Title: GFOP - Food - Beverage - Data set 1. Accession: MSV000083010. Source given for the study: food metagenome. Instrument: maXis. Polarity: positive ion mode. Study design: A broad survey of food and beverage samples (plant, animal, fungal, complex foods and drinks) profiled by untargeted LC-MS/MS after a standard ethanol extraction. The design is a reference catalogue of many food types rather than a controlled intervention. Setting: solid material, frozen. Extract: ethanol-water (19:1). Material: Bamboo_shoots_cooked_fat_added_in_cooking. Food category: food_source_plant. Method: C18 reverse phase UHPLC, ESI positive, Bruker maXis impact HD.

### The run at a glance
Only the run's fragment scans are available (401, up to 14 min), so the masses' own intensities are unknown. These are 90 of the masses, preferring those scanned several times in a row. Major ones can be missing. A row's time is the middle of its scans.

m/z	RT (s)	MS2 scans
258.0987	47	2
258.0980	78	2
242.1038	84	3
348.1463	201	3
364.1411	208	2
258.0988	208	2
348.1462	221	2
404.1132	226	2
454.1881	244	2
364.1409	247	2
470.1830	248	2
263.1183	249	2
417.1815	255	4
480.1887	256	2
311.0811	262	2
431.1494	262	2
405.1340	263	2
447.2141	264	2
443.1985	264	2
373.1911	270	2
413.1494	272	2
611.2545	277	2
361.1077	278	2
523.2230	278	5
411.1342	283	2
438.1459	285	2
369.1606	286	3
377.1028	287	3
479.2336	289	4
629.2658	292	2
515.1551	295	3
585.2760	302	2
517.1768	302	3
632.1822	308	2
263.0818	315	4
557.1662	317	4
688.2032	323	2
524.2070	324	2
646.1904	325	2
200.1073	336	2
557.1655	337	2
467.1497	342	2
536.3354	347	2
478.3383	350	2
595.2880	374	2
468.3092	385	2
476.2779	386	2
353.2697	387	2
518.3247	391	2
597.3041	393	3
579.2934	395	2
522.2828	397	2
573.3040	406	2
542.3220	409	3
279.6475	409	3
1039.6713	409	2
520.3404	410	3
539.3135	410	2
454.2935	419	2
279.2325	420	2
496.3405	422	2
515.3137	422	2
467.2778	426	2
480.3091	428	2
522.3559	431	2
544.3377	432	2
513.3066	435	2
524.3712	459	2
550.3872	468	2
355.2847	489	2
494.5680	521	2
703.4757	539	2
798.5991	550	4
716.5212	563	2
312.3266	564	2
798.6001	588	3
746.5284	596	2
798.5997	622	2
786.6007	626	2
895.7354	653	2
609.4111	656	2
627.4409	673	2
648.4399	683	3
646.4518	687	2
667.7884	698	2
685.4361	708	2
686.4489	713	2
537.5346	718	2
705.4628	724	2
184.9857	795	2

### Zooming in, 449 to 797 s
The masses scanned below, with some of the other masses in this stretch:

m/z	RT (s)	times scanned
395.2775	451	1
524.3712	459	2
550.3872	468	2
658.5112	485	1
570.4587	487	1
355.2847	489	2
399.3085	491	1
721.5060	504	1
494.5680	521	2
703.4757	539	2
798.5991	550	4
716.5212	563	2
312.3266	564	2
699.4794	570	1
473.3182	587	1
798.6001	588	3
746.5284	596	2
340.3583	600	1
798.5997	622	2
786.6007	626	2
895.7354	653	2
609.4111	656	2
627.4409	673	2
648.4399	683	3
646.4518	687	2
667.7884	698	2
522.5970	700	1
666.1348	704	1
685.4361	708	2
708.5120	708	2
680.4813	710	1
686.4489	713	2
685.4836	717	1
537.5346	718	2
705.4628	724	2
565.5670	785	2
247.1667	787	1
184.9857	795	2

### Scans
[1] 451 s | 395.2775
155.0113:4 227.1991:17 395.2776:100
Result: Ion formula C21H40NaO5+; adduct and structure open. Another ion of the same compound would help confirm this.

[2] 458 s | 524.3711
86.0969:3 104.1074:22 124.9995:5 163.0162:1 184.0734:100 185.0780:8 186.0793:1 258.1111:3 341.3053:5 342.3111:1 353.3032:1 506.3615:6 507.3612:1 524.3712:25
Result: [M+H]+ of LPC 18:0, C26H54NO7P (rule-based lipid annotation).
Peaks: 104.1074 C5H14NO+; 124.9995 C2H6O4P+; 184.0734 C5H15NO4P+; 341.3053 C21H41O3+; 506.3615 C26H53NO6P+; 524.3712 C26H55NO7P+ precursor

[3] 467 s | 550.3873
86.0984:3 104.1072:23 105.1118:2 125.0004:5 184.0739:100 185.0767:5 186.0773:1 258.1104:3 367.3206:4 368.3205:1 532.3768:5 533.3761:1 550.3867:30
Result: lysophosphatidylcholine; LPC 20:1; C28H56NO7P; [M+H]+.
Peaks: 104.1072 C5H14NO+; 125.0004 C2H6O4P+; 184.0739 C5H15NO4P+; 532.3768 C28H55NO6P+; 550.3867 C28H57NO7P+ precursor

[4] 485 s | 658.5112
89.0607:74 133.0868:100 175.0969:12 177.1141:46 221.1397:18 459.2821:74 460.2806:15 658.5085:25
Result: C33H72NO11+; most likely C33H68O11 as [M+NH4]+. No structure assigned. Likely class: Organooxygen compounds.
Peaks: 89.0607 C4H9O2+; 133.0868 C6H13O3+; 175.0969 C8H15O4+; 221.1397 C10H21O5+; 459.2821 C20H43O11+; 658.5085 C33H72NO11+ precursor
Candidates for C33H68O11 [M+NH4]+, with the chance of each: CCCCCCCCCCCC(C)OCCOCCOCCOCCOCCOCCOCCOCCOCCOCCO: 0.13; C13-Alcohol-10-ethoxylate, CCCCCCCCCCCCCOCCOCCOCCOCCOCCOCCOCCOCCOCCOCCO: 0.11; none of these: 0.76

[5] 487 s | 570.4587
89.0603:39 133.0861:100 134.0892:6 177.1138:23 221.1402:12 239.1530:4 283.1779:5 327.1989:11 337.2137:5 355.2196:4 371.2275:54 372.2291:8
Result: C29H64NO9+; most likely C29H60O9 as [M+NH4]+. No structure assigned. Likely class: Organooxygen compounds.
Peaks: 89.0603 C4H9O2+; 133.0861 C6H13O3+
Candidates for C29H60O9 [M+NH4]+, with the chance of each: CCCCCCCCCCCC(C)OCCOCCOCCOCCOCCOCCOCCOCCO: 0.26; CCCCCCCCCCCCCOCCOCCOCCOCCOCCOCCOCCOCCO: 0.14; CCCCCCCCCCC(CC)OCCOCCOCCOCCOCCOCCOCCOCCO (in silico): 0.04; CCCCCCC(CCCCCC)OCCOCCOCCOCCOCCOCCOCCOCCO (in silico): 0.03; none of these: 0.53

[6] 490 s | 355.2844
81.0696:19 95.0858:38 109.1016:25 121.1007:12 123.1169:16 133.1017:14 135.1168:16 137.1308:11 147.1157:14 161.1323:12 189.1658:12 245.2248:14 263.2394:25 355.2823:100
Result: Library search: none. No formula scored well. By mass alone: 135.1168 C10H15+, 133.1017 C10H13+, 123.1169 C9H15+, 109.1016 C8H13+, 95.0858 C7H11+.

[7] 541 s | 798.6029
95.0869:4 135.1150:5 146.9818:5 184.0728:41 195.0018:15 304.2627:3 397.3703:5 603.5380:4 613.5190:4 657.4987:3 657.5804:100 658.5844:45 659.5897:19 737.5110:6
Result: Ion formula C45H85NO8P+; adduct and structure open.

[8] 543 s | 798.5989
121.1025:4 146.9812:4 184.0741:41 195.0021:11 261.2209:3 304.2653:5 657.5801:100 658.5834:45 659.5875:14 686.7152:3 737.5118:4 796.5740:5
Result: Ion formula C45H85NO8P+; adduct and structure open.

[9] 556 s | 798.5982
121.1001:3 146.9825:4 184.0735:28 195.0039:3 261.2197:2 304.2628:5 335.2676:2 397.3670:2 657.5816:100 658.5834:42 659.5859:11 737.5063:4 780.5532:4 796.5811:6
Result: Ion formula C45H85NO8P+; adduct and structure open.

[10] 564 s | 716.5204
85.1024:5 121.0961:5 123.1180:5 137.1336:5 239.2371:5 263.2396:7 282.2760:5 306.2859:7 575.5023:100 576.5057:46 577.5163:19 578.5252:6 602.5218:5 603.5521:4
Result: Level 3: PE 34:2 | C39H74NO8P | [M+H]+.
Peaks: 85.1024 C6H13+; 123.1180 C9H15+; 137.1336 C10H17+; 239.2371 C16H31O+

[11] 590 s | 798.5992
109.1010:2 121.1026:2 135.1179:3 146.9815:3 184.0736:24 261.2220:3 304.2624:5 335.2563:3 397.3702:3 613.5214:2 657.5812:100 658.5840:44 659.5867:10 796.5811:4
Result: Ion formula C45H85NO8P+; adduct and structure open.

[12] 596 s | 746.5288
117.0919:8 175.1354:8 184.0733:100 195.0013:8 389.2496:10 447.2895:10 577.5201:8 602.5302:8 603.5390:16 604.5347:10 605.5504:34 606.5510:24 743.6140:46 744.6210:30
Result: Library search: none. No formula scored well. By mass alone: 117.0919 C6H13O2+.

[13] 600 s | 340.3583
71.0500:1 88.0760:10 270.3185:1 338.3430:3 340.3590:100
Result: C22H46NO+; most likely C22H45NO as [M+H]+. No structure assigned.
Peaks: 71.0500 C4H7O+; 88.0760 C4H10NO+; 340.3590 C22H46NO+ precursor
Candidates for C22H45NO [M+H]+, with the chance of each: N-octadecylbutanamide, CCCCCCCCCCCCCCCCCCNC(=O)CCC: 0.35; 4-octadecylmorpholine, CCCCCCCCCCCCCCCCCCN1CCOCC1: 0.04; Docosanamide, CCCCCCCCCCCCCCCCCCCCCC(N)=O: 0.04; 2-methyl-N-octadecylpropanamide, CCCCCCCCCCCCCCCCCCNC(=O)C(C)C: 0.03; none of these: 0.54

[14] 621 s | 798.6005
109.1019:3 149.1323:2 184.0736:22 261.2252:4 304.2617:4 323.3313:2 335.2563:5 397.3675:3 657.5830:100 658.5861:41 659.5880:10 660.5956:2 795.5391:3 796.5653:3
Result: Ion formula C45H85NO8P+; adduct and structure open. Likely class: Glycerophospholipids.
Peaks: 184.0736 C5H15NO4P+; 657.5830 C43H77O4+

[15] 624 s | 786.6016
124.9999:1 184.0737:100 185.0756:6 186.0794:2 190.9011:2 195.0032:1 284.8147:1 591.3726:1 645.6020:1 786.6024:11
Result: Fragments are those of a phosphatidylcholine. Mass fits PC 36:2, C44H84NO8P, as [M+H]+. Only the total of carbons and double bonds is known.
Peaks: 184.0737 C5H15NO4P+; 786.6024 C44H85NO8P+ precursor

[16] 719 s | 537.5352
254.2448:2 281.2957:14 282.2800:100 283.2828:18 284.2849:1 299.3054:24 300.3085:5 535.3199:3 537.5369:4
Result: [M+H]+ of C34H68N2O2; a weak lead is N-[2-(hexadecanoylamino)ethyl]hexadecanamide, CCCCCCCCCCCCCCCC(=O)NCCNC(=O)CCCCCCCCCCCCCCC or something close to it.
Peaks: 281.2957 C18H37N2+; 282.2800 C18H36NO+; 537.5369 C34H69N2O2+ precursor

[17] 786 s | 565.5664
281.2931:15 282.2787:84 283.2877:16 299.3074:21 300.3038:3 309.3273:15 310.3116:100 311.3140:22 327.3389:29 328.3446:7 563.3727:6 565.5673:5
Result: [M+H]+ of C36H72N2O2; a weak lead is N-[2-(hexadecanoylamino)ethyl]octadecanamide, CCCCCCCCCCCCCCCCCC(=O)NCCNC(=O)CCCCCCCCCCCCCCC or something close to it. Likely class: Fatty Acyls.
Peaks: 299.3074 C18H39N2O+; 309.3273 C20H41N2+; 310.3116 C20H40NO+; 327.3389 C20H43N2O+; 565.5673 C36H73N2O2+ precursor

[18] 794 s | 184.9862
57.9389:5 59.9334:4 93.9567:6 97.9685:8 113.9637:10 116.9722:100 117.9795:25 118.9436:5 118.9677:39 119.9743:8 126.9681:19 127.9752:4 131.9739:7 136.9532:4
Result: Reads as inorganic or metal-containing ion.

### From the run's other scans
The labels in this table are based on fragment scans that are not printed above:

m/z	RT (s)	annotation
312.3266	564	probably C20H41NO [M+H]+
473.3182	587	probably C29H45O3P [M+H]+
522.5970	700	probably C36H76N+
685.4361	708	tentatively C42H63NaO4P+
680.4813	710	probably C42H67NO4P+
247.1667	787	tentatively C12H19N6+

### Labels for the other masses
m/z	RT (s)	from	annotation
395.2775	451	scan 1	probably C21H40NaO5+
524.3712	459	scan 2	LPC 18:0, C26H54NO7P [M+H]+
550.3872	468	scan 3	LPC 20:1, C28H56NO7P [M+H]+
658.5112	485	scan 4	probably C33H68O11 [M+NH4]+
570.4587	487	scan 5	probably C29H60O9 [M+NH4]+
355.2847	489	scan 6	not assigned
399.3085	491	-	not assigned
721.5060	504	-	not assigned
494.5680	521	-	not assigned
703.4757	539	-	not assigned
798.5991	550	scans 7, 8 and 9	probably C45H85NO8P+
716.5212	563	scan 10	PE 34:2, C39H74NO8P [M+H]+
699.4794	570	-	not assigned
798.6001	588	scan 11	probably C45H85NO8P+
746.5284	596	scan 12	not assigned
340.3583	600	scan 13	probably C22H45NO [M+H]+
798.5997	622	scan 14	C45H85NO8P+
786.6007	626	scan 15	PC 36:2, C44H84NO8P [M+H]+
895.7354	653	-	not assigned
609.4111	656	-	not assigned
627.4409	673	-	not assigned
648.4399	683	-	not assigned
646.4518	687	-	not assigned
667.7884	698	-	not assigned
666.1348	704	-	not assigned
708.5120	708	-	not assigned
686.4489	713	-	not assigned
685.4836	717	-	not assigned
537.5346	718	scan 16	tentatively N-[2-(hexadecanoylamino)ethyl]hexadecanamide or an isomer, C34H68N2O2 [M+H]+, usually a lab contaminant
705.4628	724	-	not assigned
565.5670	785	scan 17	tentatively N-[2-(hexadecanoylamino)ethyl]octadecanamide or an isomer, C36H72N2O2 [M+H]+, usually a lab contaminant
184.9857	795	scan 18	probably an inorganic or metal-containing ion